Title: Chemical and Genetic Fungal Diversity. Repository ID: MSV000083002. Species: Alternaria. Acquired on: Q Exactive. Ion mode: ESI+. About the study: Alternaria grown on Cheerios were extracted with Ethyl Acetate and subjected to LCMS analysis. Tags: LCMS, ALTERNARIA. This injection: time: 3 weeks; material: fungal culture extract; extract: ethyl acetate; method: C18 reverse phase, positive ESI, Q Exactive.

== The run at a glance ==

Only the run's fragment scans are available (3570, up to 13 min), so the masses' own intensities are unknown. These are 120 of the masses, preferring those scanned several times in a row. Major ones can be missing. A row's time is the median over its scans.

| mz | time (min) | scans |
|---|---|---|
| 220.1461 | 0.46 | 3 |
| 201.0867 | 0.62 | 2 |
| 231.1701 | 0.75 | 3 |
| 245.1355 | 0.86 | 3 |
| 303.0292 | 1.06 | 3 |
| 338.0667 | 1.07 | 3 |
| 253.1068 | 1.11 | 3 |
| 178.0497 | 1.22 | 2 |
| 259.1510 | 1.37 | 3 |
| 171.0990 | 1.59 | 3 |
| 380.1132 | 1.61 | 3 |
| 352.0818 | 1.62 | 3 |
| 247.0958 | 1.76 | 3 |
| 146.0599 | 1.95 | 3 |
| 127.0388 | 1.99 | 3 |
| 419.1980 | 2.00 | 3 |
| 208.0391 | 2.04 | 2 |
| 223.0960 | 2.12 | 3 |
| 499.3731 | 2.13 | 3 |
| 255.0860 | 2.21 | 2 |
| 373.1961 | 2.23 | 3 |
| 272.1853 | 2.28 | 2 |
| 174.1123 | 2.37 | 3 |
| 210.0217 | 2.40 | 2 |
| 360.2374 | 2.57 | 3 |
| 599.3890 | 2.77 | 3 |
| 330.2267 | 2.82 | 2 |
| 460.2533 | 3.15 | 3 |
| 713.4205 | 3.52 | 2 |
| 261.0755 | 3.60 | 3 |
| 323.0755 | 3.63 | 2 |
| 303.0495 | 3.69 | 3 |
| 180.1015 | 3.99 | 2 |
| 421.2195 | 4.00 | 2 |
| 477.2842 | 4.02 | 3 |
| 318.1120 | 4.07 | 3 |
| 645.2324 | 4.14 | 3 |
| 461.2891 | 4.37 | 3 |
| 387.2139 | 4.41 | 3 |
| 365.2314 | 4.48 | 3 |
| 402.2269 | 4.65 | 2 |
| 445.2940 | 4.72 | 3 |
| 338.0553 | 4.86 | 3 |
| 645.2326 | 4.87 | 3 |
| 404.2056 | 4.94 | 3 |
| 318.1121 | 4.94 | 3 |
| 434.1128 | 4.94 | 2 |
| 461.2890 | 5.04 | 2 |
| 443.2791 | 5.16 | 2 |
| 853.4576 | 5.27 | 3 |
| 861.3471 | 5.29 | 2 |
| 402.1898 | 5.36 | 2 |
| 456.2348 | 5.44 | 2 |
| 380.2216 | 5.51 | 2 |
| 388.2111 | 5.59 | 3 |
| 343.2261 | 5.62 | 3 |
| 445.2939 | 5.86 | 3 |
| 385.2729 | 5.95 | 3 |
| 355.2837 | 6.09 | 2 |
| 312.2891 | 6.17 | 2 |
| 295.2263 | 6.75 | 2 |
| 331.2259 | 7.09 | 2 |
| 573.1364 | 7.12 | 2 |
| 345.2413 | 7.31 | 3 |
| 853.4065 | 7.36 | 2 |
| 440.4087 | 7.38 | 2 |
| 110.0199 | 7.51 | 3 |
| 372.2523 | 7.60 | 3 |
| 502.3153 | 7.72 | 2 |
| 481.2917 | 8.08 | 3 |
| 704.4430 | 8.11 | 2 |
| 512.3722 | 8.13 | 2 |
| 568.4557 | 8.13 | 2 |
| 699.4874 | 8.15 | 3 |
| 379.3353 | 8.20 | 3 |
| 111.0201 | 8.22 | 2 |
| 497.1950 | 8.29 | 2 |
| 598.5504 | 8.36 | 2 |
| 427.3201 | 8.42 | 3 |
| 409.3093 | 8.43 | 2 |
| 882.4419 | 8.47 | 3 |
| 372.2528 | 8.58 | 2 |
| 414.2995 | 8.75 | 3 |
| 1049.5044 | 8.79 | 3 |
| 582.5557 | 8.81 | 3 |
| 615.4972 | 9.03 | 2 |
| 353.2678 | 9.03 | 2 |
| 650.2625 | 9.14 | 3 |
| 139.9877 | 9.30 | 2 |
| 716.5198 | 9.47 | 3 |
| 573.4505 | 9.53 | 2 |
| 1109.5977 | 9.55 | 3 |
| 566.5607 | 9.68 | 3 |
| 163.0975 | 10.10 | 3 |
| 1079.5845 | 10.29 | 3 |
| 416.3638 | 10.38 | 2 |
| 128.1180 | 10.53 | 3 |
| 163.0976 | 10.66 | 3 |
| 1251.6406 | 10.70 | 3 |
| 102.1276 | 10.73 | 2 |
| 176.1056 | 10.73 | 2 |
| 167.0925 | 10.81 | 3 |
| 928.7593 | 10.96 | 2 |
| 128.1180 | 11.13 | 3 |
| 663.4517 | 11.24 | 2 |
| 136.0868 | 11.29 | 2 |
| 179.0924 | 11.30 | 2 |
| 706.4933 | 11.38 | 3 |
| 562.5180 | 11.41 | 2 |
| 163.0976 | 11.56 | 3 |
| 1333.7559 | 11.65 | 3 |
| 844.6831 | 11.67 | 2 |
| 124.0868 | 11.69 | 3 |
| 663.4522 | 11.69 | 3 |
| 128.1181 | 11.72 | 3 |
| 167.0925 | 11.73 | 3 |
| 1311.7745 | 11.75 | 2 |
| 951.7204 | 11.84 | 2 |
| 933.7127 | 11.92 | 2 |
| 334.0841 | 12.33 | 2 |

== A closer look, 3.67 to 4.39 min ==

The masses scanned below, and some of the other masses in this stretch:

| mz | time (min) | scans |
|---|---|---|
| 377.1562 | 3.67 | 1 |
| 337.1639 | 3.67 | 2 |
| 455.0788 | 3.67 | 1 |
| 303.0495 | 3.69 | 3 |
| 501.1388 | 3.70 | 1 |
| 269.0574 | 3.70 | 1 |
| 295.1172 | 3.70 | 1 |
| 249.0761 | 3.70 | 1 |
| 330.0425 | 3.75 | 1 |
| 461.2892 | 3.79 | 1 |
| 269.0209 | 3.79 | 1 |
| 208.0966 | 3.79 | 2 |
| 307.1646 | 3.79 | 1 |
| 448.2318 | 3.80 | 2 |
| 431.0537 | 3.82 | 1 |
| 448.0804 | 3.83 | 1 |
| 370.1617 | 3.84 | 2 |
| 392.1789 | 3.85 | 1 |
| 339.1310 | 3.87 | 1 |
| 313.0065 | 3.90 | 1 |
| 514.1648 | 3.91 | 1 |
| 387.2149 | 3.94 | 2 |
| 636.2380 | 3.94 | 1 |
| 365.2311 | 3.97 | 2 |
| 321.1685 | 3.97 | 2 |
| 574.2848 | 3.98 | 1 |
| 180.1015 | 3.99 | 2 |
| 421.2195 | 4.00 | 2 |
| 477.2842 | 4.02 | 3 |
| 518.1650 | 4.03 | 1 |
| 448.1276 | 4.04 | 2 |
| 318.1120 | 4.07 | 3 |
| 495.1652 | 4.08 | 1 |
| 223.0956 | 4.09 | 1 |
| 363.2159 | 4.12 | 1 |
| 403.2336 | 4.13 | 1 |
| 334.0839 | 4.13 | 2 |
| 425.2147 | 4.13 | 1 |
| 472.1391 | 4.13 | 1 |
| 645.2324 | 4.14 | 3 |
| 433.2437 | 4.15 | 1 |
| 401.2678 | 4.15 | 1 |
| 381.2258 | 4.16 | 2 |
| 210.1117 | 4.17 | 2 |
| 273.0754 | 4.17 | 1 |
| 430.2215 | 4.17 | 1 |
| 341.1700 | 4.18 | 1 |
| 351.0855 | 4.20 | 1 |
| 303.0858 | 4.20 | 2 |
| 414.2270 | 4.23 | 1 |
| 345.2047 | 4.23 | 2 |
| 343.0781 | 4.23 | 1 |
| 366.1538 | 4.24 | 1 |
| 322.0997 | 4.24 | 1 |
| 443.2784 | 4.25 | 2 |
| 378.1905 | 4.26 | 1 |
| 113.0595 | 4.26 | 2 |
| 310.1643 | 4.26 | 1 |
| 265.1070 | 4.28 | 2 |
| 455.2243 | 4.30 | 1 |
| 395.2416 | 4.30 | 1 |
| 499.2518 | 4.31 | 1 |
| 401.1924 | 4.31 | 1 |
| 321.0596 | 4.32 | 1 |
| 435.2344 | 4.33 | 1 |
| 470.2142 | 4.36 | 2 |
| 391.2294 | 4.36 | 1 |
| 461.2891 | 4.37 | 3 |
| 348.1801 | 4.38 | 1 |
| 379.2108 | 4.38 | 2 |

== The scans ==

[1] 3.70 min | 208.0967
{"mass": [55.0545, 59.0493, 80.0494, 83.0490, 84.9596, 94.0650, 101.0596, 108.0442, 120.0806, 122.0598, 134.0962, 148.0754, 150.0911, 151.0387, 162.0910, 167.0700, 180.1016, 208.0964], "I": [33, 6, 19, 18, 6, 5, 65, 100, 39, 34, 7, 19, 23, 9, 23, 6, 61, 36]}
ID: The ion is C11H14NO3+. Confidence 0.99.
Peak formulas, by exact mass:
  55.0545 C4H7+ (loss of C7H7NO3)
  59.0493 C3H7O+ (loss of C8H7NO2)
  80.0494 C5H6N+ (loss of C6H8O3)
  83.0490 C5H7O+ (loss of C6H7NO2)
  94.0650 C6H8N+ (loss of C5H6O3)
  101.0596 C5H9O2+ (loss of C6H5NO)
  108.0442 C6H6NO+ (loss of C5H8O2)
  120.0806 C8H10N+ (loss of C3H4O3)
  122.0598 C7H8NO+ (loss of C4H6O2)
  134.0962 C9H12N+ (loss of C2H2O3)
  148.0754 C9H10NO+ (loss of C2H4O2)
  150.0911 C9H12NO+ (loss of C2H2O2)
  151.0387 C8H7O3+ (loss of C3H7N)
  162.0910 C10H12NO+ (loss of CH2O2)
  167.0700 C9H11O3+ (loss of C2H3N)
  180.1016 C10H14NO2+ (loss of CO)
  208.0964 C11H14NO3+ precursor

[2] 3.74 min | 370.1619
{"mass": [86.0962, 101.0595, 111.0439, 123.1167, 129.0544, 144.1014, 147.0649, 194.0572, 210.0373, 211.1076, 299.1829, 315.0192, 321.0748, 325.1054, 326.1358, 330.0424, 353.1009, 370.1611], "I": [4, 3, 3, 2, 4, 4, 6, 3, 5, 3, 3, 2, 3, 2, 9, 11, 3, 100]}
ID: Likely formula C19H25NO5 ([M+Na]+, ion C19H25NNaO5+). This scan alone may not settle the call. Confidence 0.77.
Peak formulas, by exact mass:
  86.0962 C5H12N+
  101.0595 C5H9O2+
  111.0439 C6H7O2+
  123.1167 C9H15+
  129.0544 C6H9O3+
  144.1014 C7H14NO2+
  147.0649 C6H11O4+
  194.0572 C11H9NNaO+ (loss of C8H16O4)
  210.0373 C7H9NNaO5+ (loss of C12H16)
  326.1358 C17H21NNaO4+ (loss of C2H4O)
  370.1611 C19H25NNaO5+ precursor

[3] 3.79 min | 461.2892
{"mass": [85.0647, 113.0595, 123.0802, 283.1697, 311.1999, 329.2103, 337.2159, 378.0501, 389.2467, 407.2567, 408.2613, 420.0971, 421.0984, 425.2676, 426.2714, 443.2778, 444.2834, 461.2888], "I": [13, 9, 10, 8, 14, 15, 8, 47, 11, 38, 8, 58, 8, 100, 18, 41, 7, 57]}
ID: Likely formula C27H40O6 ([M+H]+, ion C27H41O6+). Confidence 0.80.
Peak formulas, by exact mass:
  85.0647 C5H9O+
  113.0595 C6H9O2+
  123.0802 C8H11O+
  283.1697 C19H23O2+ (loss of C8H18O4)
  311.1999 C21H27O2+ (loss of C6H14O4)
  329.2103 C21H29O3+ (loss of C6H12O3)
  389.2467 C27H33O2+
  407.2567 C27H35O3+ (loss of 3 H2O)
  425.2676 C27H37O4+ (loss of 2 H2O)
  443.2778 C27H39O5+ (loss of H2O)
  461.2888 C27H41O6+ precursor

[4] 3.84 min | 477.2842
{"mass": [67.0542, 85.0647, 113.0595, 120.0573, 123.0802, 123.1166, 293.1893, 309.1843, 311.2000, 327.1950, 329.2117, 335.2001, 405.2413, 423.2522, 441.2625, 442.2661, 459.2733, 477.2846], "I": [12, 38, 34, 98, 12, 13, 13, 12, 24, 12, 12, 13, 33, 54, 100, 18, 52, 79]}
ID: Likely formula C27H40O7 ([M+H]+, ion C27H41O7+). Confidence 0.74.
Peak formulas, by exact mass:
  67.0542 C5H7+
  85.0647 C5H9O+
  113.0595 C6H9O2+
  120.0573 C8H8O+•
  123.0802 C8H11O+
  123.1166 C9H15+
  311.2000 C21H27O2+ (loss of C6H14O5)
  327.1950 C21H27O3+ (loss of C6H14O4)
  329.2117 C21H29O3+ (loss of C6H12O4)
  405.2413 C27H33O3+
  423.2522 C27H35O4+ (loss of 3 H2O)
  441.2625 C27H37O5+ (loss of 2 H2O)
  459.2733 C27H39O6+ (loss of H2O)
  477.2846 C27H41O7+ precursor

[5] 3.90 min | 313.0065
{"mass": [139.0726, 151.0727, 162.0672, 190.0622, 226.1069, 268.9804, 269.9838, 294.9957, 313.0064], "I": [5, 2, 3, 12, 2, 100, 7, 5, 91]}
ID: Likely formula C13H13BrO4 ([M+H]+, ion C13H14BrO4+). Confidence 0.74.
Peak formulas, by exact mass:
  190.0622 C11H10O3+•
  268.9804 C11H10BrO3+ (loss of C2H4O)
  294.9957 C13H12BrO3+ (loss of H2O)
  313.0064 C13H14BrO4+ precursor
Candidates for C13H13BrO4 [M+H]+, with the chance of each:
  34% CC(CC=O)c1c(Br)cc(C=O)c2c1OCCO2
  20% COc1ccc(Br)c2cc(C3(C)OCCO3)oc12
  8% CC(CC=O)c1cc(Br)c(C=O)c2c1OCCO2
  38% other

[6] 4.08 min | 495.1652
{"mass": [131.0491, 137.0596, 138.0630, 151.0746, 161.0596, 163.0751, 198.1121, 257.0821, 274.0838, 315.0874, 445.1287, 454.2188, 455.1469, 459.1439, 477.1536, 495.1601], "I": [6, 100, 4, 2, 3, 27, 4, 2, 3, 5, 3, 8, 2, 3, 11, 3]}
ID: Ion formula probably C27H27O9+. Confidence 0.51.
Peak formulas, by exact mass:
  131.0491 C9H7O+
  137.0596 C8H9O2+
  163.0751 C10H11O2+
  477.1536 C27H25O8+ (loss of H2O)
  495.1601 C27H27O9+ precursor

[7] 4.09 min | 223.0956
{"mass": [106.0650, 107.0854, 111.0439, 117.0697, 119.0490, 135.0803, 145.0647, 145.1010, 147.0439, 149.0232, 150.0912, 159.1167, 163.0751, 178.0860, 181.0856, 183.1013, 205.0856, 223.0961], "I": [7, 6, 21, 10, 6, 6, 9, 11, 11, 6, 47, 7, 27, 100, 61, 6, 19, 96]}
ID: Likely formula C12H14O4 ([M+H]+, ion C12H15O4+). Confidence 0.81.
Peak formulas, by exact mass:
  107.0854 C8H11+ (loss of C4H4O4)
  111.0439 C6H7O2+ (loss of C6H8O2)
  117.0697 C9H9+ (loss of C3H6O4)
  119.0490 C8H7O+ (loss of C4H8O3)
  135.0803 C9H11O+ (loss of C3H4O3)
  145.0647 C10H9O+ (loss of C2H6O3)
  145.1010 C11H13+ (loss of CH2O4)
  147.0439 C9H7O2+ (loss of C3H8O2)
  149.0232 C8H5O3+ (loss of C4H10O)
  163.0751 C10H11O2+ (loss of C2H4O2)
  181.0856 C10H13O3+ (loss of C2H2O)
  205.0856 C12H13O3+ (loss of H2O)
  223.0961 C12H15O4+ precursor

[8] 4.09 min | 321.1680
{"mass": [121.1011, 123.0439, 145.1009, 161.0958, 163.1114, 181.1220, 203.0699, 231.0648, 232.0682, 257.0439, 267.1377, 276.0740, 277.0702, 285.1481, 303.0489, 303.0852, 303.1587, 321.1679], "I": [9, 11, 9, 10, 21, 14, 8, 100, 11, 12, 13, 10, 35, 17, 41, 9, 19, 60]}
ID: Likely formula C18H24O5 ([M+H]+, ion C18H25O5+). Some main peaks are unassigned, so the spectrum may be mixed.

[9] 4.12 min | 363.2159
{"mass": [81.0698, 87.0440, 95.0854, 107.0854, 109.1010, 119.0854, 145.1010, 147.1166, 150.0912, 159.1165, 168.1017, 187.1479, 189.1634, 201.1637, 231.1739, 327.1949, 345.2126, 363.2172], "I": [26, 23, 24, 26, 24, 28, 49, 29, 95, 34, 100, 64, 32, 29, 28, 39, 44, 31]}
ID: Likely formula C21H30O5 ([M+H]+, ion C21H31O5+). Confidence 0.77.
Peak formulas, by exact mass:
  81.0698 C6H9+
  87.0440 C4H7O2+
  95.0854 C7H11+
  107.0854 C8H11+
  109.1010 C8H13+
  119.0854 C9H11+
  145.1010 C11H13+
  147.1166 C11H15+
  159.1165 C12H15+
  187.1479 C14H19+ (loss of C7H12O5)
  189.1634 C14H21+ (loss of C7H10O5)
  201.1637 C15H21+ (loss of C6H10O5)
  231.1739 C16H23O+ (loss of C5H8O4)
  327.1949 C21H27O3+ (loss of 2 H2O)
  363.2172 C21H31O5+ precursor

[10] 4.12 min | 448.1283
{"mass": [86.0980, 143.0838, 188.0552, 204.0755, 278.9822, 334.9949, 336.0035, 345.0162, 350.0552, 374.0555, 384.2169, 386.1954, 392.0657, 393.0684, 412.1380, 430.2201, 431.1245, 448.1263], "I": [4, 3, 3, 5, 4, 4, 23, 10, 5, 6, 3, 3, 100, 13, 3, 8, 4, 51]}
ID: Likely metal adduct ion. Confidence 0.50.

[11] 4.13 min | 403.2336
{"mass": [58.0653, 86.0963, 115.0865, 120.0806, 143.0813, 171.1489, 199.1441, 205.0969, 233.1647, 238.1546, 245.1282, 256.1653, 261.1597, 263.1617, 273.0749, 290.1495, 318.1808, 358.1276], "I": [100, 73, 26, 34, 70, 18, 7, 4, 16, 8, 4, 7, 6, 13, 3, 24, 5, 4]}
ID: Likely formula C21H30N4O4 ([M+H]+, ion C21H31N4O4+). Confidence 1.00. Class: Carboxylic acids and derivatives.
Peak formulas, by exact mass:
  58.0653 C3H8N+
  86.0963 C5H12N+
  115.0865 C5H11N2O+
  120.0806 C8H10N+
  143.0813 C6H11N2O2+
  171.1489 C9H19N2O+
  199.1441 C10H19N2O2+
  233.1647 C14H21N2O+ (loss of C7H10N2O3)
  238.1546 C12H20N3O2+ (loss of C9H11NO2)
  245.1282 C14H17N2O2+ (loss of C7H14N2O2)
  256.1653 C12H22N3O3+ (loss of C9H9NO)
  261.1597 C15H21N2O2+ (loss of C6H10N2O2)
  263.1617 C14H21N3O2+•
  290.1495 C15H20N3O3+ (loss of C6H11NO)
  318.1808 C17H24N3O3+ (loss of C4H7NO)

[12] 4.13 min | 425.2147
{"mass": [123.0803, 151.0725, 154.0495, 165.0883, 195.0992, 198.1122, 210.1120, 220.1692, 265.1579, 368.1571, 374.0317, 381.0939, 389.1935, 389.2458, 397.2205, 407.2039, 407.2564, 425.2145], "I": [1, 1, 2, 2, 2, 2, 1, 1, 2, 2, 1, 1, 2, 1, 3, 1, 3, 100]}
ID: Comes out with scan 11, and together they fit one molecule, C21H30N4O4, as [M+H]+ there and [M+Na]+ here. Without that clue: Mass differences fit H2O to 407.2039, CO to 397.2205, 2 H2O to 389.1935. Fragments with one fitting formula: 154.0495 C7H8NO3+, 123.0803 C8H11O+.

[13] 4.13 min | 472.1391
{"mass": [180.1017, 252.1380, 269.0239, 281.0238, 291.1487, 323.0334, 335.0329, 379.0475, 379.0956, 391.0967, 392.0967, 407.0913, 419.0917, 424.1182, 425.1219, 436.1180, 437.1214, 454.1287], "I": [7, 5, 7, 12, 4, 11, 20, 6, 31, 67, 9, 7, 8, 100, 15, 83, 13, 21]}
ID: Mass differences fit H2O to 454.1287, 2 H2O to 436.1180.

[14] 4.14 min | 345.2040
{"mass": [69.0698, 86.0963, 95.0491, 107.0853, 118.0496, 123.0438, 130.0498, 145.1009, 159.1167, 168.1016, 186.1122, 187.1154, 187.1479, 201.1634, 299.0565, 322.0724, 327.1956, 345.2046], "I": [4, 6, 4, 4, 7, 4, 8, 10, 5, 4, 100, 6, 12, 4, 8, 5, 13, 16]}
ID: The ion is C21H29O4+. This scan alone may not settle the call. Some main peaks are unassigned, so the spectrum may be mixed.

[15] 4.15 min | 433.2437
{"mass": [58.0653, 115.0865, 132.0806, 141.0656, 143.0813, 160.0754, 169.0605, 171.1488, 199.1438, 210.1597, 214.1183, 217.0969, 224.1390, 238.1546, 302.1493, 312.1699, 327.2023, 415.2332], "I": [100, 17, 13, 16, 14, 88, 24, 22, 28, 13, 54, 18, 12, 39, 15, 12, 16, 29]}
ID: [M+H]+ of C22H32N4O5; a weak lead is CC(C)CC1NC(=O)C(C)N(C)C(=O)CNC(=O)C(C(O)c2ccccc2)N(C)C1=O or something close to it. Confidence 0.66. Class: Carboxylic acids and derivatives.
Peak formulas, by exact mass:
  58.0653 C3H8N+
  115.0865 C5H11N2O+
  132.0806 C9H10N+
  141.0656 C6H9N2O2+
  143.0813 C6H11N2O2+
  160.0754 C10H10NO+
  169.0605 C7H9N2O3+
  171.1488 C9H19N2O+
  199.1438 C10H19N2O2+
  210.1597 C11H20N3O+
  214.1183 C9H16N3O3+
  217.0969 C12H13N2O2+
  224.1390 C11H18N3O2+
  238.1546 C12H20N3O2+ (loss of C10H13NO3)
  302.1493 C16H20N3O3+ (loss of C6H13NO2)
  312.1699 C18H22N3O2+ (loss of C4H11NO3)
  327.2023 C15H27N4O4+ (loss of C7H6O)
  415.2332 C22H31N4O4+ (loss of H2O)

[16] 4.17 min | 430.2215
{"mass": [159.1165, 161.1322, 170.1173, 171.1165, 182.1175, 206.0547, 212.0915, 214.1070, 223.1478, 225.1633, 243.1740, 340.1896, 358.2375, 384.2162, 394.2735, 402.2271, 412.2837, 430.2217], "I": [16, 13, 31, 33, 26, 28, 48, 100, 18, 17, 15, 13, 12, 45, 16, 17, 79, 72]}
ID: Likely formula C24H31NO6 ([M+H]+, ion C24H32NO6+). Confidence 0.78.
Peak formulas, by exact mass:
  159.1165 C12H15+
  161.1322 C12H17+
  170.1173 C9H16NO2+
  171.1165 C13H15+
  182.1175 C10H16NO2+
  212.0915 C10H14NO4+
  214.1070 C10H16NO4+
  223.1478 C17H19+
  225.1633 C17H21+
  243.1740 C17H23O+ (loss of C7H9NO5)
  340.1896 C21H26NO3+ (loss of C3H6O3)
  358.2375 C22H32NO3+ (loss of C2O3)
  384.2162 C23H30NO4+ (loss of CH2O2)
  402.2271 C23H32NO5+ (loss of CO)
  430.2217 C24H32NO6+ precursor

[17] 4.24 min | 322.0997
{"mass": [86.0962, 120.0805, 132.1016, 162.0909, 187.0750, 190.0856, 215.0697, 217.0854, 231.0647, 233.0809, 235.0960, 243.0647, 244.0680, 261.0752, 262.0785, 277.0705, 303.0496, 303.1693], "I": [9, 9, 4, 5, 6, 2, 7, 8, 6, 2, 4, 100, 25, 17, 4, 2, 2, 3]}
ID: Likely formula C16H16O7 ([M+H]+, ion C16H17O7+). What was isolated is the M+1 isotope of that ion. Confidence 0.71.

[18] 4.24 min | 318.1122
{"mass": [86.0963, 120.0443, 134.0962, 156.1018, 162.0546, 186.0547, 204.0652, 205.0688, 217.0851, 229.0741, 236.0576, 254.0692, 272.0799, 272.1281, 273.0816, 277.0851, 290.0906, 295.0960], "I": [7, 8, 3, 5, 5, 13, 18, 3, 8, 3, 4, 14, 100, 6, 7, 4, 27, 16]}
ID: Likely metal adduct ion. Confidence 0.56.

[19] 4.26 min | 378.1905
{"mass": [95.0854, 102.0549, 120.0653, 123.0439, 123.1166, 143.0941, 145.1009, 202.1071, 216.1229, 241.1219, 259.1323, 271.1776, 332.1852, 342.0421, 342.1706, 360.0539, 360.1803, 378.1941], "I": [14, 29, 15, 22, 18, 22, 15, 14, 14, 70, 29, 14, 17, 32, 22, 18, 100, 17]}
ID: Likely formula C20H27NO6 ([M+H]+, ion C20H28NO6+). Confidence 0.81.
Peak formulas, by exact mass:
  95.0854 C7H11+
  102.0549 C4H8NO2+
  120.0653 C4H10NO3+
  123.0439 C7H7O2+
  123.1166 C9H15+
  145.1009 C11H13+
  202.1071 C9H16NO4+ (loss of C11H12O2)
  216.1229 C10H18NO4+ (loss of C10H10O2)
  241.1219 C16H17O2+ (loss of C4H11NO4)
  259.1323 C16H19O3+ (loss of C4H9NO3)
  332.1852 C19H26NO4+ (loss of CH2O2)
  342.1706 C20H24NO4+ (loss of 2 H2O)
  360.1803 C20H26NO5+ (loss of H2O)
  378.1941 C20H28NO6+ precursor

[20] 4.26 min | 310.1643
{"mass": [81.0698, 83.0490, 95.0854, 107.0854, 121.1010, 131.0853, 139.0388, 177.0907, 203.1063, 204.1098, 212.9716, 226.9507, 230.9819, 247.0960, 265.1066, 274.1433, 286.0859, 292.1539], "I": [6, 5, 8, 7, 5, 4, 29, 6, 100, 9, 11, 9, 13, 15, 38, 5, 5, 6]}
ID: Likely formula C16H20O5 ([M+NH4]+, ion C16H24NO5+). Confidence 0.83.
Peak formulas, by exact mass:
  81.0698 C6H9+
  83.0490 C5H7O+
  95.0854 C7H11+
  107.0854 C8H11+
  121.1010 C9H13+ (loss of C7H11NO5)
  131.0853 C10H11+ (loss of C6H13NO5)
  139.0388 C7H7O3+ (loss of C9H17NO2)
  177.0907 C11H13O2+ (loss of C5H11NO3)
  203.1063 C13H15O2+ (loss of C3H9NO3)
  247.0960 C14H15O4+
  265.1066 C14H17O5+ (loss of C2H7N)
  274.1433 C16H20NO3+ (loss of 2 H2O)
  292.1539 C16H22NO4+ (loss of H2O)

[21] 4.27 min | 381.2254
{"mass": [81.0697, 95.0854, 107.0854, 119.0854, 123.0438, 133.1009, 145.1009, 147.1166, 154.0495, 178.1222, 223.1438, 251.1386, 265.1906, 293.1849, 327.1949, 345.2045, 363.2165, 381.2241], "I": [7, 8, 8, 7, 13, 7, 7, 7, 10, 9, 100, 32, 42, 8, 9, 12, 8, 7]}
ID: The ion is C21H33O6+. This scan alone may not settle the call. Some main peaks are unassigned, so the spectrum may be mixed.

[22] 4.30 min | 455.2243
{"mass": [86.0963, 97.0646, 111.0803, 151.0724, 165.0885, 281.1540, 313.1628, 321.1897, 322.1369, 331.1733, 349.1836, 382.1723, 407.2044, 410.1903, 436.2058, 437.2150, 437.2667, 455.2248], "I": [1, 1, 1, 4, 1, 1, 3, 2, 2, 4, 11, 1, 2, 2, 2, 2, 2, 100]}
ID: Mass differences fit H2O to 437.2150. Fragments with one fitting formula: 111.0803 C7H11O+, 97.0646 C6H9O+, 86.0963 C5H12N+.

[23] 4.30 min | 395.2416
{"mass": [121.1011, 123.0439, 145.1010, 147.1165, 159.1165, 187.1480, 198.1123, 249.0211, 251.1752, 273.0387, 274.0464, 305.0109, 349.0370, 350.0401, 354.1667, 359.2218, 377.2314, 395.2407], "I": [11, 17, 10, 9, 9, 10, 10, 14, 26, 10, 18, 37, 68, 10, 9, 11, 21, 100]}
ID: The ion is C22H35O6+. This scan alone may not settle the call.

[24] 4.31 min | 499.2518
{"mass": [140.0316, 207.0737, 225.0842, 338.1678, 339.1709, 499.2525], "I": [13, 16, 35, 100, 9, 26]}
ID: Ion formula probably C24H36N4NaO6+. Confidence 0.54.
Peak formulas, by exact mass:
  140.0316 C4H7NNaO3+
  207.0737 C8H12N2NaO3+
  225.0842 C8H14N2NaO4+
  338.1678 C14H25N3NaO5+ (loss of C10H11NO)
  499.2525 C24H36N4NaO6+ precursor

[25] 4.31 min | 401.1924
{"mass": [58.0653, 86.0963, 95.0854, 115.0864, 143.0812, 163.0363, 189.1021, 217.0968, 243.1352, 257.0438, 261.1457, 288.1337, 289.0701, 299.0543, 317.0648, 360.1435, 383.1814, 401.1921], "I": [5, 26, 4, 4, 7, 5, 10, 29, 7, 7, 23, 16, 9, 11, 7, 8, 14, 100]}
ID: Mass differences fit H2O to 383.1814. Tentative formulas, best first: C19H25N6O4+ 0.55. The first would be C19H24N6O4 as [M+H]+. Assuming C19H25N6O4+: assigned ions: 383.1814 C19H23N6O3+, 288.1337 C15H18N3O3+, 261.1457 C12H17N6O+, 243.1352 C12H15N6+, 217.0968 C12H13N2O2+, 189.1021 C11H13N2O+, 143.0812 C6H11N2O2+, 115.0864 C5H11N2O+, 95.0854 C7H11+, 86.0963 C5H12N+, 58.0653 C3H8N+.

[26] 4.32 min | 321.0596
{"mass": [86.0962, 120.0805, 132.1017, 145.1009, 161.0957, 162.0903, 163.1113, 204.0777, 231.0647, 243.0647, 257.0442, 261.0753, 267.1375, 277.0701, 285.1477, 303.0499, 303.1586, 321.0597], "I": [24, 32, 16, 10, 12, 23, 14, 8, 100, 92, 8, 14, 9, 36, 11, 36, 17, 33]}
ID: Mass differences fit H2O to 303.0499, CO2 to 277.0701. Fragments with one fitting formula: 120.0805 C8H10N+, 86.0962 C5H12N+. Possible markers: 120.0805 (phenylalanine immonium), 86.0962 (leucine or isoleucine immonium).

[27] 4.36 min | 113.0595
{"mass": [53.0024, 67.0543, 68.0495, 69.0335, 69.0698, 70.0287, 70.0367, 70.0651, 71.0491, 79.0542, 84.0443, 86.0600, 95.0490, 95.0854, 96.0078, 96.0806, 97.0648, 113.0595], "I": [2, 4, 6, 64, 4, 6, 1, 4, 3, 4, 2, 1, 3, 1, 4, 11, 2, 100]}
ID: [M+H-H2O]+ of C6H10O3; best candidate, uncertain: (Hydroxyethyl)methacrylate, C=C(C)C(=O)OCCO. Confidence 0.67.
Peak formulas, by exact mass:
  67.0543 C5H7+ (loss of CH2O2)
  69.0335 C4H5O+ (loss of C2H4O)
  69.0698 C5H9+ (loss of CO2)
  71.0491 C4H7O+ (loss of C2H2O)
  95.0490 C6H7O+ (loss of H2O)
  113.0595 C6H9O2+ precursor
Candidates for C6H10O3 [M+H-H2O]+, with the chance of each:
  67% (Hydroxyethyl)methacrylate, C=C(C)C(=O)OCCO
  33% other

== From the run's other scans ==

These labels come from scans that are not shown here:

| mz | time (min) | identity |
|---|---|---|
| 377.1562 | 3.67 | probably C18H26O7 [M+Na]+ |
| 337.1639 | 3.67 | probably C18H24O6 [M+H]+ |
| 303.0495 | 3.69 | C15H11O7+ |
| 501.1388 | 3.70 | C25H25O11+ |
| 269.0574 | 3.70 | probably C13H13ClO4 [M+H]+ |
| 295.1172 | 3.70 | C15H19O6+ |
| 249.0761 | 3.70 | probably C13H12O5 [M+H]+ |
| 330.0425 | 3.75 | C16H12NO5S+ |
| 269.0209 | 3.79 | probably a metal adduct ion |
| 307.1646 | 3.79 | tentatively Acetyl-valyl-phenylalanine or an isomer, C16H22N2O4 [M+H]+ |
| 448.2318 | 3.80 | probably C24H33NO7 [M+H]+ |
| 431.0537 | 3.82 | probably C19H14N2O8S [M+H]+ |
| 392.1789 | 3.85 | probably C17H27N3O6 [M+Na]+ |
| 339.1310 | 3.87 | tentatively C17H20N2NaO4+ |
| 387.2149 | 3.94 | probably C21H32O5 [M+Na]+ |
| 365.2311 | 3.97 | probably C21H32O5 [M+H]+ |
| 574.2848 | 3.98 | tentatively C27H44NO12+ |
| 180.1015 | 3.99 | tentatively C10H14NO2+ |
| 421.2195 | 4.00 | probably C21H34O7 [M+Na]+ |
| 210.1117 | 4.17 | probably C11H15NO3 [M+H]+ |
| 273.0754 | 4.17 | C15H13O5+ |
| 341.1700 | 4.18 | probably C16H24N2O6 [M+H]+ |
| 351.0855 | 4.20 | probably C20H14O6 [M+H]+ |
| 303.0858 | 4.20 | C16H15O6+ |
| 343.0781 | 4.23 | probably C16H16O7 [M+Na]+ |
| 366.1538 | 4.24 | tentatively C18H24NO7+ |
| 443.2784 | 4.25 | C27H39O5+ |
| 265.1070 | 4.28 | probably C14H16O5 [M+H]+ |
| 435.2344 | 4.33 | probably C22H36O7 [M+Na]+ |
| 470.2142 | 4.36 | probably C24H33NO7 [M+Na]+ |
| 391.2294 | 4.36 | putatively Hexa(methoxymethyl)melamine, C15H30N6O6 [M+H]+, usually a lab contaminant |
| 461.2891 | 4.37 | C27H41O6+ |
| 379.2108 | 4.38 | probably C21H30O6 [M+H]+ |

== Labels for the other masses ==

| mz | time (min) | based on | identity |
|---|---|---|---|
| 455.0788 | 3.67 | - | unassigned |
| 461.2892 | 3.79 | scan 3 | probably C27H40O6 [M+H]+ |
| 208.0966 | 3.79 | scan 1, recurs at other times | C11H14NO3+ (perhaps background, or a peak's tail) |
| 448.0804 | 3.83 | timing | probably [M+NH4]+ of the molecule that gives 431.0537 (C19H14N2O8S) |
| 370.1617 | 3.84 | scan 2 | probably C19H25NO5 [M+Na]+ |
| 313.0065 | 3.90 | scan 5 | probably C13H13BrO4 [M+H]+ |
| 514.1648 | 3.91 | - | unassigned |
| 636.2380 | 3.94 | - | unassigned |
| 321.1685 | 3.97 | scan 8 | probably C18H24O5 [M+H]+ (the spectrum may be mixed) |
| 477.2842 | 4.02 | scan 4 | probably C27H40O7 [M+H]+ |
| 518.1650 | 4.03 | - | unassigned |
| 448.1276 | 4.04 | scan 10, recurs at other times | probably a metal adduct ion (perhaps background, or a peak's tail) |
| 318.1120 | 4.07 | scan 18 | probably a metal adduct ion |
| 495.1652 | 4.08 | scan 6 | tentatively C27H27O9+ |
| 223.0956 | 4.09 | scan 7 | probably C12H14O4 [M+H]+ |
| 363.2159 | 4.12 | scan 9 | probably C21H30O5 [M+H]+ |
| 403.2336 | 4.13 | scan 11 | probably C21H30N4O4 [M+H]+ |
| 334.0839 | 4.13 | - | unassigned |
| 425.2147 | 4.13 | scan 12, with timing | probably [M+Na]+ of the molecule that gives 403.2336 (C21H30N4O4) |
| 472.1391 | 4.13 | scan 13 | unassigned |
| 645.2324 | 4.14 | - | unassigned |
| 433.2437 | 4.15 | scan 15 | tentatively CC(C)CC1NC(=O)C(C)N(C)C(=O)CNC(=O)C(C(O)c2ccccc2)N(C)C1=O or an isomer, C22H32N4O5 [M+H]+ |
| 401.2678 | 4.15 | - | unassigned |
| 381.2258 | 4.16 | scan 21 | probably C21H33O6+ (the spectrum may be mixed) |
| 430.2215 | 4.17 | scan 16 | probably C24H31NO6 [M+H]+ |
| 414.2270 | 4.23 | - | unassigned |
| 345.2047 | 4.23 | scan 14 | probably C21H29O4+ (the spectrum may be mixed) |
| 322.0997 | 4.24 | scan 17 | perhaps an isotope peak of C16H17O7+ |
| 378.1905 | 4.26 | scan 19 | probably C20H27NO6 [M+H]+ |
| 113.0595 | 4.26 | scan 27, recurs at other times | tentatively (Hydroxyethyl)methacrylate, C6H10O3 [M+H-H2O]+, usually a lab contaminant (perhaps background, or a peak's tail) |
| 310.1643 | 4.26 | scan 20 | probably C16H20O5 [M+NH4]+ |
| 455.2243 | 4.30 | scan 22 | unassigned |
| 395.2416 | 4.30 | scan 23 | probably C22H35O6+ |
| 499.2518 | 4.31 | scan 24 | tentatively C24H36N4NaO6+ |
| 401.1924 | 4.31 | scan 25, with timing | probably [M+Na]+ of the molecule that gives 379.2108 (C21H30O6) |
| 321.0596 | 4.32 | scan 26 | unassigned |
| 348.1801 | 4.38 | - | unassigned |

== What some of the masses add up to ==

- At 3.82 min, 2 masses probably come from one molecule, C19H14N2O8S: 431.0537 [M+H]+ and 448.0804 [M+NH4]+.
- At 4.13 min, 2 masses probably come from one molecule, C21H30N4O4: 403.2336 [M+H]+ and 425.2147 [M+Na]+.
- At 4.38 min, 2 masses probably come from one molecule, C21H30O6: 379.2108 [M+H]+ and 401.1924 [M+Na]+.